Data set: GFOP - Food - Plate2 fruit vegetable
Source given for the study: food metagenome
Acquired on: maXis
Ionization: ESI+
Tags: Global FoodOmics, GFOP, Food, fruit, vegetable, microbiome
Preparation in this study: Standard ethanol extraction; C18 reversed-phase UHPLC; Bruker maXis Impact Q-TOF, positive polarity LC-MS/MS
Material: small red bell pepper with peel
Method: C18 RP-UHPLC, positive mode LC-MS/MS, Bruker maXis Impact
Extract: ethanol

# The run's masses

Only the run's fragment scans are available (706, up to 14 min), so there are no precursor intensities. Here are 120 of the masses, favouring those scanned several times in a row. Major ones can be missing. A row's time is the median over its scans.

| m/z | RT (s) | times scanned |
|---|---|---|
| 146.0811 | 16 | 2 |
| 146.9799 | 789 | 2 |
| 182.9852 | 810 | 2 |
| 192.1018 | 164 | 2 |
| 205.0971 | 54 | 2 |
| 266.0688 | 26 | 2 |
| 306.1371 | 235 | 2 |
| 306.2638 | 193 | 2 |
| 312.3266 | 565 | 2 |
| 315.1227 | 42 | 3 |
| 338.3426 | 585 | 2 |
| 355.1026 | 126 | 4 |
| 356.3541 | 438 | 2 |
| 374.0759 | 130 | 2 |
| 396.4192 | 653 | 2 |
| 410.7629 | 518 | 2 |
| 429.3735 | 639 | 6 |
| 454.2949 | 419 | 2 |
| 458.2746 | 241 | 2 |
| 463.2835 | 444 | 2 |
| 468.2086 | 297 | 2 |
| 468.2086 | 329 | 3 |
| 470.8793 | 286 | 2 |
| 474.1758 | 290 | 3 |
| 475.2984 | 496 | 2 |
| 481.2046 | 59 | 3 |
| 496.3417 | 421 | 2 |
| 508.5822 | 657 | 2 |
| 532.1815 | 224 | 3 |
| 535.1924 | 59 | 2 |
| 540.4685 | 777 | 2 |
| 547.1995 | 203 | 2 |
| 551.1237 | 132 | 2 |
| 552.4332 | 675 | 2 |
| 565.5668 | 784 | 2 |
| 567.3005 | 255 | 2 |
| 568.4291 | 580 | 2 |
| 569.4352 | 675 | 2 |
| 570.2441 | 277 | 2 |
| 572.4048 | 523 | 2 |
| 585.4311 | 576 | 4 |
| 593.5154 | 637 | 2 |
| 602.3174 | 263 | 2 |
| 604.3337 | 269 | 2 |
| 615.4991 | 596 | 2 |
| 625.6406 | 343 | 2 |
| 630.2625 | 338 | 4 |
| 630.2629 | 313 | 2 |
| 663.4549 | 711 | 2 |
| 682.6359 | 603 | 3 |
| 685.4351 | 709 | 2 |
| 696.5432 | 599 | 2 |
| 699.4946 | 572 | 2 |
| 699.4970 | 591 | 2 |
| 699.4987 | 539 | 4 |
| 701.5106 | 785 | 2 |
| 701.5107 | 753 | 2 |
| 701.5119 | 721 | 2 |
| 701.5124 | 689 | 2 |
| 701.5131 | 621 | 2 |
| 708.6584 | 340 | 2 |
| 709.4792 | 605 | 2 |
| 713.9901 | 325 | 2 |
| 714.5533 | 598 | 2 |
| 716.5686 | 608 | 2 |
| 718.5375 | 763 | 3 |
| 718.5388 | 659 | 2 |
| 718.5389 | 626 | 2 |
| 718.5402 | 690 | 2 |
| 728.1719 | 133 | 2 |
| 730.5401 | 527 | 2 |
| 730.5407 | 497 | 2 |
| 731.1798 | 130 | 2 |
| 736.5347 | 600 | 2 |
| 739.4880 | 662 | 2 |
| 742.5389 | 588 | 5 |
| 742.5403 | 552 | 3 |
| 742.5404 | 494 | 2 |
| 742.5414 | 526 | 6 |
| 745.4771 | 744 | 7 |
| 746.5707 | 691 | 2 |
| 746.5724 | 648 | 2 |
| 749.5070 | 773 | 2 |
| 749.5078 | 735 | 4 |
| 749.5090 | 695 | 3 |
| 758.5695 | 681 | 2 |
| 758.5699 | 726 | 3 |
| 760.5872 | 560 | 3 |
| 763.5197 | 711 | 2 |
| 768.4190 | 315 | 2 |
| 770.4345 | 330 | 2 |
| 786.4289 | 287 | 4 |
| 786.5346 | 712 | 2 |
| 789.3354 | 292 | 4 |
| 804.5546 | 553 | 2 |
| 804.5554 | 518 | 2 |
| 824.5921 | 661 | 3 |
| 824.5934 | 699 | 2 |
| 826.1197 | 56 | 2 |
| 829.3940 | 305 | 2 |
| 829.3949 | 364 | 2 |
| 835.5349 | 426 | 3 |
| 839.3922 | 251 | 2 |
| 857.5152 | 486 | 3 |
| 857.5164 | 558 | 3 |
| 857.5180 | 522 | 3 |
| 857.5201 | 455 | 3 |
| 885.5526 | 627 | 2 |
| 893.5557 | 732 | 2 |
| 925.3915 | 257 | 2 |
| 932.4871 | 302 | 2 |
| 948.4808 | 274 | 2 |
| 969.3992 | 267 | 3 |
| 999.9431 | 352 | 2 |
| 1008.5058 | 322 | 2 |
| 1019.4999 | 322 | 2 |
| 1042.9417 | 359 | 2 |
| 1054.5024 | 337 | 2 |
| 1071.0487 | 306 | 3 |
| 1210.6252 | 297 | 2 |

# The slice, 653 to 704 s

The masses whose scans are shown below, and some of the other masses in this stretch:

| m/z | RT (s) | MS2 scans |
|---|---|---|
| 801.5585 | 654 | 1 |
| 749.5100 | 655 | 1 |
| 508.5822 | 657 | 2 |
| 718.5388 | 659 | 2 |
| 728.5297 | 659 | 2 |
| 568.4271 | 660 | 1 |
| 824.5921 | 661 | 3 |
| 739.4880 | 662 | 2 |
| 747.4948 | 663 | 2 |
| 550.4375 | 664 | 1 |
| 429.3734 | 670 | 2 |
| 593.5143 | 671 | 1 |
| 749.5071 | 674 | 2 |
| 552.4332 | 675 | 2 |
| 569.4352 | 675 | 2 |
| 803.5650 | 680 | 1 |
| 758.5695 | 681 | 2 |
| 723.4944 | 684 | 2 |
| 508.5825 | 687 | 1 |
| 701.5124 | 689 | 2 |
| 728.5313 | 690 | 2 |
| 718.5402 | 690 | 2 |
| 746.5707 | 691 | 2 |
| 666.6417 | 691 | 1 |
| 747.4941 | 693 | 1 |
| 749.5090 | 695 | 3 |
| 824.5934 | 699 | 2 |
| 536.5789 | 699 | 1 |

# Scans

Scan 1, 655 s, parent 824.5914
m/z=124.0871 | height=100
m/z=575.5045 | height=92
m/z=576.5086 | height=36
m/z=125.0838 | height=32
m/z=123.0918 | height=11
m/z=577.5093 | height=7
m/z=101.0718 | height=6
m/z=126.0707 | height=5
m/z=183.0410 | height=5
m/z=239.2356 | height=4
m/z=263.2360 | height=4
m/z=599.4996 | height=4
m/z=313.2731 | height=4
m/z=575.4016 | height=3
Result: Low-mass fragments fit 123.0918 C7H11N2+, 101.0718 C4H9N2O+.

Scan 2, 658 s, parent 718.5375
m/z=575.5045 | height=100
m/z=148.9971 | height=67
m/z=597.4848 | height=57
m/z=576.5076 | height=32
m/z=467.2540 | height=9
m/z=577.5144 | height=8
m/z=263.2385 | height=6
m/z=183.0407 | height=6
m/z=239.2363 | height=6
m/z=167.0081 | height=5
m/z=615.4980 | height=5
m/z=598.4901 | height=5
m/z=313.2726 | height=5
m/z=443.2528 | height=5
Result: [M+NH4]+ of C39H73O8P: 1-palmitoyl-2-linoleoyl-glycero-3-phosphoethanol, CCCCCC=CCC=CCCCCCCCC(=O)OC(COC(=O)CCCCCCCCCCCCCCC)COP(=O)(O)OCC, or an isomer much like it. Class: Glycerophospholipids.
Candidates for C39H73O8P [M+NH4]+, with the chance of each:
1-palmitoyl-2-linoleoyl-glycero-3-phosphoethanol, CCCCCC=CCC=CCCCCCCCC(=O)OC(COC(=O)CCCCCCCCCCCCCCC)COP(=O)(O)OCC: 48%
CCCCCC=CCC=CCCCCCCCC(=O)OCC(COP(=O)(O)OCC)OC(=O)CCCCCCCCCCCCCCC: 8%
none of these: 44%
Peak assignments:
615.4980 C39H67O5+
597.4848 C32H70O7P+
575.5045 C37H67O4+
313.2726 C19H37O3+
263.2385 C18H31O+
239.2363 C16H31O+
183.0407 C5H12O5P+

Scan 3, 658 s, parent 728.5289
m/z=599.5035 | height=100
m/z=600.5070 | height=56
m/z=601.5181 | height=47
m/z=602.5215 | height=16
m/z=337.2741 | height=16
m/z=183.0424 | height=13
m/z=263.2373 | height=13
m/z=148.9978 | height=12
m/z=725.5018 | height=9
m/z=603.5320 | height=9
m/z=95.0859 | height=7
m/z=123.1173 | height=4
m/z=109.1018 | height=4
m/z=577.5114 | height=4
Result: Low-mass fragments fit 95.0859 C7H11+. Formula candidates: C38H75NNaO10+ 0.10.

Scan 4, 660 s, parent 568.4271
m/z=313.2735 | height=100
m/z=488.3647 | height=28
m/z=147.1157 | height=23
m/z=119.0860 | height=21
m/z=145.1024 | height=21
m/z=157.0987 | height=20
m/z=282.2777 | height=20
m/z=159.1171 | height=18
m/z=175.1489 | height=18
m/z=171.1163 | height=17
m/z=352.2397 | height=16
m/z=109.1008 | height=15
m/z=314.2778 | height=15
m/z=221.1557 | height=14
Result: Low-mass fragments fit 159.1171 C12H15+, 145.1024 C11H13+, 119.0860 C9H11+, 109.1008 C8H13+.

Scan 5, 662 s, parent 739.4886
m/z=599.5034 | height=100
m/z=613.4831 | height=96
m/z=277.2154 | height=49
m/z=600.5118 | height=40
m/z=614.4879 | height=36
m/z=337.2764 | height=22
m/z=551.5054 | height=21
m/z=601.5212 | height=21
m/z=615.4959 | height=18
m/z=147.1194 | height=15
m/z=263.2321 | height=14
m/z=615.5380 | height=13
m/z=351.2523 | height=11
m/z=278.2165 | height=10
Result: Not annotated.

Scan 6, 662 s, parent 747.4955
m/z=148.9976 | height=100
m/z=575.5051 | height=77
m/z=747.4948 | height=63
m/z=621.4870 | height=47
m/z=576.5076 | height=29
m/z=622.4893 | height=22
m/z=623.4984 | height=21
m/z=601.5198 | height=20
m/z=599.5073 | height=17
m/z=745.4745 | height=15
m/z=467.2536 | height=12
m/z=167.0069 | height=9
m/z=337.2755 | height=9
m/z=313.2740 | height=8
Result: [M+Na]+ of C41H73O8P; a weak lead is CCCCCC=CCC=CCCCCCCCC(=O)OCC(COP(=O)(O)OCC)OC(=O)CCCCCCCC=CCC=CCCCCC or something close to it.
Candidates for C41H73O8P [M+Na]+, with the chance of each:
CCCCCC=CCC=CCCCCCCCC(=O)OCC(COP(=O)(O)OCC)OC(=O)CCCCCCCC=CCC=CCCCCC: 26%
none of these: 74%
Peak assignments:
747.4948 precursor
623.4984 C39H68NaO4+
599.5073 C39H67O4+
337.2755 C21H37O3+
313.2740 C19H37O3+
148.9976 C2H7NaO4P+

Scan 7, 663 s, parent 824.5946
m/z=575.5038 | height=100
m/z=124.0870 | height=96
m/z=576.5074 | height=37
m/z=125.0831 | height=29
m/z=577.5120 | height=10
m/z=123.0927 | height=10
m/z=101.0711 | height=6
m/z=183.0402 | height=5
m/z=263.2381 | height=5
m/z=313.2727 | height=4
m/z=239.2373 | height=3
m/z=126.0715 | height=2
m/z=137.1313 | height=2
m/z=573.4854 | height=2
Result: Low-mass fragments fit 123.0927 C7H11N2+, 101.0711 C4H9N2O+.

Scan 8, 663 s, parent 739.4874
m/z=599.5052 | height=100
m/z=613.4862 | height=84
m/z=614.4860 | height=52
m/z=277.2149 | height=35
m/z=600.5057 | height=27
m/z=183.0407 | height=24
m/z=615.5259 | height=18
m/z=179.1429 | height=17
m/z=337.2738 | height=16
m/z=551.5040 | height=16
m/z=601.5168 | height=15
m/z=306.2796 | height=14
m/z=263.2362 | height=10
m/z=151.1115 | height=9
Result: Unassigned.

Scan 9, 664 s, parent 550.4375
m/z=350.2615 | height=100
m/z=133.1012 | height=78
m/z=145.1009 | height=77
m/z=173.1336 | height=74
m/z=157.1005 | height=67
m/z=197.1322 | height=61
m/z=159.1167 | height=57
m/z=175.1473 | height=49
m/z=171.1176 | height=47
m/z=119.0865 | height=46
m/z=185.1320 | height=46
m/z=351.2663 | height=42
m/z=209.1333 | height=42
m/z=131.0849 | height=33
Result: Low-mass fragments fit 173.1336 C13H17+, 171.1176 C13H15+, 159.1167 C12H15+, 145.1009 C11H13+, 133.1012 C10H13+, 119.0865 C9H11+.

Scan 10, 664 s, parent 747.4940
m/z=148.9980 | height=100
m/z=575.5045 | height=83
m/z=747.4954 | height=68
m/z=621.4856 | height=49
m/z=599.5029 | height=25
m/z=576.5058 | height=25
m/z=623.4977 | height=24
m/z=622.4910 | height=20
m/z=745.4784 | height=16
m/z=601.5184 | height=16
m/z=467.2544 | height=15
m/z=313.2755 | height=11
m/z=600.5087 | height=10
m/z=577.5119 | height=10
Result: [M+Na]+ of C41H73O8P; a weak lead is CCCCCC=CCC=CCCCCCCCC(=O)OCC(COP(=O)(O)OCC)OC(=O)CCCCCCCC=CCC=CCCCCC or something close to it.
Candidates for C41H73O8P [M+Na]+, with the chance of each:
CCCCCC=CCC=CCCCCCCCC(=O)OCC(COP(=O)(O)OCC)OC(=O)CCCCCCCC=CCC=CCCCCC: 26%
none of these: 74%
Peak assignments:
747.4954 precursor
313.2755 C19H37O3+
148.9980 C2H7NaO4P+

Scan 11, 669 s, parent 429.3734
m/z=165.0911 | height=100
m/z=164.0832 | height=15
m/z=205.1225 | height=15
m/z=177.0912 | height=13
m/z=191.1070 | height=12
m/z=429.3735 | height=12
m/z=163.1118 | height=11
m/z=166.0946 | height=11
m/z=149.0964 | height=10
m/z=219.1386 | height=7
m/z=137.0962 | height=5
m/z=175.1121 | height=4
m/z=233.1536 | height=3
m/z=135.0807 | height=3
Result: C29H49O2+; most likely C29H48O2 as [M+H]+. No structure assigned. Class: Prenol lipids.
Peak assignments:
429.3735 precursor
219.1386 C14H19O2+
205.1225 C13H17O2+
191.1070 C12H15O2+
177.0912 C11H13O2+
165.0911 C10H13O2+
164.0832 C10H12O2+•
163.1118 C11H15O+
149.0964 C10H13O+
137.0962 C9H13O+

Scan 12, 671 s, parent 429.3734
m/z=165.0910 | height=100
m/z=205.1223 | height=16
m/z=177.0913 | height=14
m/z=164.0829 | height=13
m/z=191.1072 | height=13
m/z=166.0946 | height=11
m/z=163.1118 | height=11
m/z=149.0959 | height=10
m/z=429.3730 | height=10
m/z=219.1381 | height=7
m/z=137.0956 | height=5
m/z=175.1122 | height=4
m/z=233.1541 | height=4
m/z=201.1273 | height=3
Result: C29H49O2+; most likely C29H48O2 as [M+H]+. No structure assigned. Class: Prenol lipids.
Peak assignments:
429.3730 precursor
219.1381 C14H19O2+
205.1223 C13H17O2+
191.1072 C12H15O2+
177.0913 C11H13O2+
175.1122 C12H15O+
165.0910 C10H13O2+
164.0829 C10H12O2+•
163.1118 C11H15O+
149.0959 C10H13O+
137.0956 C9H13O+

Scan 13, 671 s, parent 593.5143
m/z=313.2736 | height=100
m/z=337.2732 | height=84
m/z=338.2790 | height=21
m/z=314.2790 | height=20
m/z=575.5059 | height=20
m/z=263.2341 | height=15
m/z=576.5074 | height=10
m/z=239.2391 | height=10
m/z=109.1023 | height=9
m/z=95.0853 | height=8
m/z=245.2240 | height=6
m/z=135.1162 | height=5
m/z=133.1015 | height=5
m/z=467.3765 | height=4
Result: C37H69O5+; most likely C37H68O5 as [M+H]+. No structure assigned. Class: Glycerolipids.
Peak assignments:
575.5059 C37H67O4+
467.3765 C28H51O5+
337.2732 C21H37O3+
313.2736 C19H37O3+
135.1162 C10H15+
133.1015 C10H13+
109.1023 C8H13+
95.0853 C7H11+

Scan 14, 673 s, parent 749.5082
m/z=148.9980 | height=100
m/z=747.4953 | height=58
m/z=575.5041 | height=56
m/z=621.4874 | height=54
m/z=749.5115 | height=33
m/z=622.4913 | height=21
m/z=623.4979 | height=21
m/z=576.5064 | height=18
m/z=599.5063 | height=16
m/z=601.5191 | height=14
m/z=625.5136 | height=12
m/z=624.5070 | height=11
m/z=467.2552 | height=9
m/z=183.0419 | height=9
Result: C41H75NaO8P+; most likely C41H75O8P as [M+Na]+. No structure assigned. This scan alone may not settle the call.
Candidates for C41H75O8P [M+Na]+, with the chance of each:
CCC=CCC=CCC=CCCCCCCCC(=O)OC(COC(=O)CCCCCCCCCCCCCCCCC)COP(=O)(O)OCC: 29%
CCCCCC=CCC=CCC=CCCCCCCC(=O)OC(COC(=O)CCCCCCCCCCCCCCC)COP(=O)(O)OCC: 7%
none of these: 64%
Peak assignments:
749.5115 precursor
148.9980 C2H7NaO4P+

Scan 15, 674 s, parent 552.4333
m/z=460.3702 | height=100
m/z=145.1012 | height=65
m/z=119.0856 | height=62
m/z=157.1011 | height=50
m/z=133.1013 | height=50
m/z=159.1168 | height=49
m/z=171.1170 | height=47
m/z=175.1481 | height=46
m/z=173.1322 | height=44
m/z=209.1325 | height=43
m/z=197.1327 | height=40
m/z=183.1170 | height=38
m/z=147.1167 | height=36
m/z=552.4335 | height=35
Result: Low-mass fragments fit 171.1170 C13H15+, 159.1168 C12H15+, 157.1011 C12H13+, 147.1167 C11H15+, 145.1012 C11H13+, 133.1013 C10H13+, 119.0856 C9H11+.

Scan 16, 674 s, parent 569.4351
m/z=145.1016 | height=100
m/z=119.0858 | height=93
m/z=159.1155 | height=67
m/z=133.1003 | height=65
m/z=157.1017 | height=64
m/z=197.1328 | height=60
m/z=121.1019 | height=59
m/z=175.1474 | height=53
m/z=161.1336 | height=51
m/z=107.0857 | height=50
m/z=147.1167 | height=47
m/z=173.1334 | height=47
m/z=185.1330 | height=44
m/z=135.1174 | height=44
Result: Likely Zeaxanthin, CC(C=CC=C(C)C=CC1=C(C)CC(O)CC1(C)C)=CC=CC=C(C)C=CC=C(C)C=CC1=C(C)CC(O)CC1(C)C or a close isomer (C40H56O2, [M+H]+). Class: Prenol lipids.
Candidates for C40H56O2 [M+H]+, with the chance of each:
Zeaxanthin, CC(C=CC=C(C)C=CC1=C(C)CC(O)CC1(C)C)=CC=CC=C(C)C=CC=C(C)C=CC1=C(C)CC(O)CC1(C)C: 41%
Isozeaxanthin, CC(C=CC=C(C)C=CC1=C(C)C(O)CCC1(C)C)=CC=CC=C(C)C=CC=C(C)C=CC1=C(C)C(O)CCC1(C)C: 3%
none of these: 56%
Peak assignments:
197.1328 C15H17+
185.1330 C14H17+
175.1474 C13H19+
173.1334 C13H17+
161.1336 C12H17+
157.1017 C12H13+
147.1167 C11H15+
145.1016 C11H13+
135.1174 C10H15+
133.1003 C10H13+
121.1019 C9H13+
119.0858 C9H11+
107.0857 C8H11+

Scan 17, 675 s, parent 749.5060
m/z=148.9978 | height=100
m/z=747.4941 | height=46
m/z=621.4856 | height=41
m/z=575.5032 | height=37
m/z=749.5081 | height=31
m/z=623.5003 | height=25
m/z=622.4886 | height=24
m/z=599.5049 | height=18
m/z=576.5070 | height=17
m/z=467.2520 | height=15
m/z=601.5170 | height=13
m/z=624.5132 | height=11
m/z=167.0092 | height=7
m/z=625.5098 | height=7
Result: C41H75NaO8P+; most likely C41H75O8P as [M+Na]+. No structure assigned. Class: Glycerophospholipids.
Peak assignments:
749.5081 precursor
467.2520 C23H41NaO6P+
167.0092 C2H9NaO5P+
148.9978 C2H7NaO4P+

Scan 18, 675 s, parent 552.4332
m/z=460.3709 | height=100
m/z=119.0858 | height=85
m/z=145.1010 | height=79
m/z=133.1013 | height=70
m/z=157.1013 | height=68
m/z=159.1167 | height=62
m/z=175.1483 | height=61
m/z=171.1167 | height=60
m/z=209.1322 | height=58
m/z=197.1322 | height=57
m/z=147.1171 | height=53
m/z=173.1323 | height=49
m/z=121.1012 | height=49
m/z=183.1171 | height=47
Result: Low-mass fragments fit 173.1323 C13H17+, 171.1167 C13H15+, 159.1167 C12H15+, 157.1013 C12H13+, 147.1171 C11H15+, 145.1010 C11H13+, 133.1013 C10H13+, 121.1012 C9H13+, 119.0858 C9H11+.

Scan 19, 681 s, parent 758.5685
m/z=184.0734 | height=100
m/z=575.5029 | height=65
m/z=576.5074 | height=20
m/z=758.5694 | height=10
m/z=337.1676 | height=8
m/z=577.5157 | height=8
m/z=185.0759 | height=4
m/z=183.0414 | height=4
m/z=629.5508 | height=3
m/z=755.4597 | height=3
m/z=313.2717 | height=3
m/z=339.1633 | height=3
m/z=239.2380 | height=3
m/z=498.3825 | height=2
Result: PC 34:2, C42H80NO8P, [M+H]+; phosphatidylcholine by its class-specific fragments.
Peak assignments:
758.5694 precursor
575.5029 C37H67O4+
184.0734 C5H15NO4P+

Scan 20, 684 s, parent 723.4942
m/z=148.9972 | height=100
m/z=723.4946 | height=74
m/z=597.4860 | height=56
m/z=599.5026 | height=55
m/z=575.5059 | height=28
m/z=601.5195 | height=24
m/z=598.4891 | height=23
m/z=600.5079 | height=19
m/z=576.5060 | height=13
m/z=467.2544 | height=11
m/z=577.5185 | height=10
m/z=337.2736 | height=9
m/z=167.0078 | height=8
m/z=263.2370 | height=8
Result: [M+Na]+ of C39H73O8P; a weak lead is CCCCCC=CCC=CCCCCCCCC(=O)OCC(COP(=O)(O)OCC)OC(=O)CCCCCCCCCCCCCCC or something close to it. Class: Glycerophospholipids. Another ion of the same compound would help confirm this.
Peak assignments:
723.4946 precursor
601.5195 C37H70NaO4+
599.5026 C37H68NaO4+
467.2544 C23H41NaO6P+
263.2370 C18H31O+
167.0078 C2H9NaO5P+
148.9972 C2H7NaO4P+

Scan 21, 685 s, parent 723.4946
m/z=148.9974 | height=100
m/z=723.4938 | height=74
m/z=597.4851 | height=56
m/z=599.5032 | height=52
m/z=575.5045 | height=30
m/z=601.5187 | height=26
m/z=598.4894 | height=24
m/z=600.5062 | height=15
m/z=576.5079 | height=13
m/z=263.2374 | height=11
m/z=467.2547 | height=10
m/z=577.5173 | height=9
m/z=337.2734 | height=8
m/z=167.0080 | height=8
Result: C39H73NaO8P+; most likely C39H73O8P as [M+Na]+. No structure assigned. Another ion of the same compound would help confirm this.
Peak assignments:
723.4938 precursor
601.5187 C37H70NaO4+
599.5032 C37H68NaO4+
467.2547 C23H41NaO6P+
263.2374 C18H31O+
167.0080 C2H9NaO5P+
148.9974 C2H7NaO4P+

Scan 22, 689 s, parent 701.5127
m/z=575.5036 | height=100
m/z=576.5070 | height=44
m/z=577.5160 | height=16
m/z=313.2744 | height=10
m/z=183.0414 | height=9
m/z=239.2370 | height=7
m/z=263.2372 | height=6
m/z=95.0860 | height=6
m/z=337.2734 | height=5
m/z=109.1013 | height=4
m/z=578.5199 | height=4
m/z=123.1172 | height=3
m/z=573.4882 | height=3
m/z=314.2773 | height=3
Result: [M+H]+ of C39H73O8P; a weak lead is 1-palmitoyl-2-linoleoyl-glycero-3-phosphoethanol, CCCCCC=CCC=CCCCCCCCC(=O)OC(COC(=O)CCCCCCCCCCCCCCC)COP(=O)(O)OCC or something close to it. Class: Glycerophospholipids.
Peak assignments:
575.5036 C37H67O4+
337.2734 C21H37O3+
313.2744 C19H37O3+
263.2372 C18H31O+
239.2370 C16H31O+
183.0414 C5H12O5P+
95.0860 C7H11+

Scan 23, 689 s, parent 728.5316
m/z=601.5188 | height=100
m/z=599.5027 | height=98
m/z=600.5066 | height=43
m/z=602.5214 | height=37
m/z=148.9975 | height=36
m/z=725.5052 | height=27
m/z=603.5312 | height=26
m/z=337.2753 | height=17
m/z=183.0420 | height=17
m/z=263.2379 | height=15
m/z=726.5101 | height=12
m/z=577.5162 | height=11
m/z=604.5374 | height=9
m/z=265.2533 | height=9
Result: Unknown.

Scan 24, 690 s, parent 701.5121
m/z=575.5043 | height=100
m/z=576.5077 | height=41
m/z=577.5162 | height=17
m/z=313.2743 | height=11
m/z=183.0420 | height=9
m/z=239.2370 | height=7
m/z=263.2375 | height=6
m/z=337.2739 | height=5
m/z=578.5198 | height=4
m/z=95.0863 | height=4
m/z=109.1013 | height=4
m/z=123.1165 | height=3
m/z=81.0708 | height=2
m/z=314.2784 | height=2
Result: [M+H]+ of C39H73O8P; a weak lead is 1-palmitoyl-2-linoleoyl-glycero-3-phosphoethanol, CCCCCC=CCC=CCCCCCCCC(=O)OC(COC(=O)CCCCCCCCCCCCCCC)COP(=O)(O)OCC or something close to it. Class: Glycerophospholipids.
Peak assignments:
577.5162 C37H69O4+
575.5043 C37H67O4+
337.2739 C21H37O3+
313.2743 C19H37O3+
263.2375 C18H31O+
239.2370 C16H31O+
183.0420 C5H12O5P+
95.0863 C7H11+

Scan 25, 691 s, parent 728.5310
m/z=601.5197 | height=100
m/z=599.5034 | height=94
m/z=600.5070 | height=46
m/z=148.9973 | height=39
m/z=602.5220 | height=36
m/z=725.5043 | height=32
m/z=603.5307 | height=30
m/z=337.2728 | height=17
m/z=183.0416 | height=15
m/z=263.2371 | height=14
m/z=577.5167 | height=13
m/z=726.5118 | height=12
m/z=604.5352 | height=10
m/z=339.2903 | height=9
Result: Unassigned.

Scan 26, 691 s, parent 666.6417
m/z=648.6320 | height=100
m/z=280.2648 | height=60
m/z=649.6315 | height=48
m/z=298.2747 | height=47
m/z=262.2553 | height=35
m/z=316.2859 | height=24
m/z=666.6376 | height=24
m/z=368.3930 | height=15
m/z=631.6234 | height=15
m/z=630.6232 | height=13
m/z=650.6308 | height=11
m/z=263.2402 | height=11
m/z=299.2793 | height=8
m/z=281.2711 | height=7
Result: A weak lead: Cer 42:1;O3, C42H83NO4, [M+H]+.
Peak assignments:
666.6376 precursor
648.6320 C42H82NO3+
630.6232 C42H80NO2+
316.2859 C18H38NO3+
298.2747 C18H36NO2+
280.2648 C18H34NO+

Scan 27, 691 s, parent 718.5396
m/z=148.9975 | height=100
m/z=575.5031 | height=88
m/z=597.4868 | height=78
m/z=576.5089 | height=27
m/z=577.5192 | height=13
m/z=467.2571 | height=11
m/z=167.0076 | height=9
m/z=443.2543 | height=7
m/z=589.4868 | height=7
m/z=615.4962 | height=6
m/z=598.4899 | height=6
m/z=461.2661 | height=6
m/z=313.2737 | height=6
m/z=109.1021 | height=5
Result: Comes out with scan 22, and together they fit one molecule, C39H73O8P, as [M+H]+ there and [M+NH4]+ here. That would make the ion C39H77NO8P+.
Peak assignments:
615.4962 C39H67O5+
597.4868 C32H70O7P+
589.4868 C37H65O5+
577.5192 C37H69O4+
575.5031 C37H67O4+
461.2661 C23H42O7P+
313.2737 C19H37O3+
109.1021 C8H13+

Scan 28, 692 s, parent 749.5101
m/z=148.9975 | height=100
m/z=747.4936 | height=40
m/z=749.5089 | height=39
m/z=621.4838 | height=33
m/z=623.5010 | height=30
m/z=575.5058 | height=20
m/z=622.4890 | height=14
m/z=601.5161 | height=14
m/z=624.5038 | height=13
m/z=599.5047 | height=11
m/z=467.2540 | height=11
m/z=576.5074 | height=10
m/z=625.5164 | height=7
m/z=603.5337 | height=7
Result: C41H75NaO8P+; most likely C41H75O8P as [M+Na]+. No structure assigned. Class: Glycerophospholipids.
Peak assignments:
749.5089 precursor
625.5164 C39H70NaO4+
148.9975 C2H7NaO4P+

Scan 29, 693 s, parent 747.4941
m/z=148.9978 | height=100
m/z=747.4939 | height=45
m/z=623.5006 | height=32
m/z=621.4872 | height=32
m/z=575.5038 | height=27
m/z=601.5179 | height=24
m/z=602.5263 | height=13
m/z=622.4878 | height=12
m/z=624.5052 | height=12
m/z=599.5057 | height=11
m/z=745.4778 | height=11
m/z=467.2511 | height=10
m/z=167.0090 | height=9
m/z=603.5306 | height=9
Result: C41H73NaO8P+; most likely C41H73O8P as [M+Na]+. No structure assigned. Class: Glycerophospholipids.
Peak assignments:
747.4939 precursor
623.5006 C39H68NaO4+
467.2511 C23H41NaO6P+
167.0090 C2H9NaO5P+
148.9978 C2H7NaO4P+

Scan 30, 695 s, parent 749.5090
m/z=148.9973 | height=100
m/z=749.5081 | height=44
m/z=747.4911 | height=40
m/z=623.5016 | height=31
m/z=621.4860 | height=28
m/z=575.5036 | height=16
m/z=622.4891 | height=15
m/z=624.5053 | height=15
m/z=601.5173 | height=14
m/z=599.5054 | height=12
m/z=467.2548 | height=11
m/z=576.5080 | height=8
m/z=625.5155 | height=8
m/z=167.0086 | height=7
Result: C41H75NaO8P+; most likely C41H75O8P as [M+Na]+. No structure assigned. Class: Glycerophospholipids.
Peak assignments:
749.5081 precursor
625.5155 C39H70NaO4+
167.0086 C2H9NaO5P+
148.9973 C2H7NaO4P+

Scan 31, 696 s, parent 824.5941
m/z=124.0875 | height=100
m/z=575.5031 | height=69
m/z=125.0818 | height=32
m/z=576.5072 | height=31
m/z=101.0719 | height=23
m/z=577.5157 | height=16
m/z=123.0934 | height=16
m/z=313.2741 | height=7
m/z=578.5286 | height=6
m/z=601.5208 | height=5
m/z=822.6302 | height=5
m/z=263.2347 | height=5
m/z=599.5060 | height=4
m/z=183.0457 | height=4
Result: Low-mass fragments fit 125.0818 C5H9N4+, 101.0719 C4H9N2O+.

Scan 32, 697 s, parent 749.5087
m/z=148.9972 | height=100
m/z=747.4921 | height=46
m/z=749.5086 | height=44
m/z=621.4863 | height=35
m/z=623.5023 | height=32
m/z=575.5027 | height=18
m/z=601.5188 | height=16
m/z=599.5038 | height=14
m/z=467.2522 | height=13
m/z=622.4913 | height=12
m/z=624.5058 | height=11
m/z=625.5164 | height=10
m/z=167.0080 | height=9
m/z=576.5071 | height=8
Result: C41H75NaO8P+; most likely C41H75O8P as [M+Na]+. No structure assigned. Class: Glycerophospholipids.
Peak assignments:
749.5086 precursor
625.5164 C39H70NaO4+
467.2522 C23H41NaO6P+
167.0080 C2H9NaO5P+
148.9972 C2H7NaO4P+

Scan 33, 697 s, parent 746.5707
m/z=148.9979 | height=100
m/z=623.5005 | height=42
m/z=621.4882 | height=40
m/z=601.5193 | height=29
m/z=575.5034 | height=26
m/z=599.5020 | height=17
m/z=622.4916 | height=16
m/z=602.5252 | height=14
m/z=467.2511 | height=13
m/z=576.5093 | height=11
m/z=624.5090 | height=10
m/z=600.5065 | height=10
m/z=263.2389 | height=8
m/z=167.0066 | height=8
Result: C41H81NO8P+; most likely C41H77O8P as [M+NH4]+. No structure assigned. Another ion of the same compound would help confirm this.
Peak assignments:
623.5005 C34H72O7P+
621.4882 C34H70O7P+
601.5193 C39H69O4+
599.5020 C39H67O4+
575.5034 C37H67O4+
263.2389 C18H31O+

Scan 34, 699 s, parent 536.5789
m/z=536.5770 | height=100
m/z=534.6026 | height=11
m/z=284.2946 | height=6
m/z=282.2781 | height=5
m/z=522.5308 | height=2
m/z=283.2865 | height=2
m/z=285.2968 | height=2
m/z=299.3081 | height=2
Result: Ion formula probably C36H74NO+. This scan alone may not settle the call.

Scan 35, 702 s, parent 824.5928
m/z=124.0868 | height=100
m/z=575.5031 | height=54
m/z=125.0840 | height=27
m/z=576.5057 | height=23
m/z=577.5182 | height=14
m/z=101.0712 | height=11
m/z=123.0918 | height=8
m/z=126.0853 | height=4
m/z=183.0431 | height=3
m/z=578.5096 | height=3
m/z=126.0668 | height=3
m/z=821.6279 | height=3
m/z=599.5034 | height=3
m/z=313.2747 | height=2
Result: Low-mass fragments fit 123.0918 C7H11N2+, 101.0712 C4H9N2O+.

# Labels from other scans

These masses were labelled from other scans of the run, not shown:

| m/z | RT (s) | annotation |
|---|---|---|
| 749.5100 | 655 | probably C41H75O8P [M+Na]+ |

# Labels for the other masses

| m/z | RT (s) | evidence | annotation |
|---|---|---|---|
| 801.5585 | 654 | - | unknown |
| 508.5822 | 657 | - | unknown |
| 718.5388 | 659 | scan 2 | 1-palmitoyl-2-linoleoyl-glycero-3-phosphoethanol or an isomer, C39H73O8P [M+NH4]+ |
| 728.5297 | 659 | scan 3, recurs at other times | unknown (perhaps background, or a peak's tail) |
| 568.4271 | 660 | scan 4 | unknown |
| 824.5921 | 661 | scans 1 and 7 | unknown |
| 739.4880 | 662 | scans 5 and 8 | unknown |
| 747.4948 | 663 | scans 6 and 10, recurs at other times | tentatively CCCCCC=CCC=CCCCCCCCC(=O)OCC(COP(=O)(O)OCC)OC(=O)CCCCCCCC=CCC=CCCCCC or an isomer, C41H73O8P [M+Na]+ (perhaps background, or a peak's tail) |
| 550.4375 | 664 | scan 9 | unknown |
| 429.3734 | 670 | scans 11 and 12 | probably C29H48O2 [M+H]+ |
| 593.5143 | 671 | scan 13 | probably C37H68O5 [M+H]+ |
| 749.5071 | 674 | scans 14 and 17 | probably C41H75O8P [M+Na]+ |
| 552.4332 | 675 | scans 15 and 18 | unknown |
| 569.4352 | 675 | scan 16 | likely Zeaxanthin or an isomer, C40H56O2 [M+H]+ |
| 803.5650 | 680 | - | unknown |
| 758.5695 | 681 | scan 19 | PC 34:2, C42H80NO8P [M+H]+ |
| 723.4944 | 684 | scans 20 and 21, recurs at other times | tentatively CCCCCC=CCC=CCCCCCCCC(=O)OCC(COP(=O)(O)OCC)OC(=O)CCCCCCCCCCCCCCC or an isomer, C39H73O8P [M+Na]+ (perhaps background, or a peak's tail) |
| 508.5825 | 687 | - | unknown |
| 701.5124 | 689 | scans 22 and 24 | tentatively 1-palmitoyl-2-linoleoyl-glycero-3-phosphoethanol or an isomer, C39H73O8P [M+H]+ |
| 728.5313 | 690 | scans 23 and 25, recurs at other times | unknown (perhaps background, or a peak's tail) |
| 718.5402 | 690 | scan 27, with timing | probably [M+NH4]+ of the molecule that gives 701.5124 (C39H73O8P) |
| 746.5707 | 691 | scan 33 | probably C41H77O8P [M+NH4]+ |
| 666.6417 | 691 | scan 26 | tentatively Cer 42:1;O3, C42H83NO4 [M+H]+ |
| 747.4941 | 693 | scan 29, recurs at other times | probably C41H73O8P [M+Na]+ (perhaps background, or a peak's tail) |
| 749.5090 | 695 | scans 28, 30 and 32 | probably C41H75O8P [M+Na]+ |
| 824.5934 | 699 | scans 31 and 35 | unknown |
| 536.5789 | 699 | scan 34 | tentatively C36H74NO+ |

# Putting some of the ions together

- At 689 s, 2 masses probably come from one molecule, tentatively 1-palmitoyl-2-linoleoyl-glycero-3-phosphoethanol or an isomer (C39H73O8P): 701.5124 [M+H]+ and 718.5402 [M+NH4]+.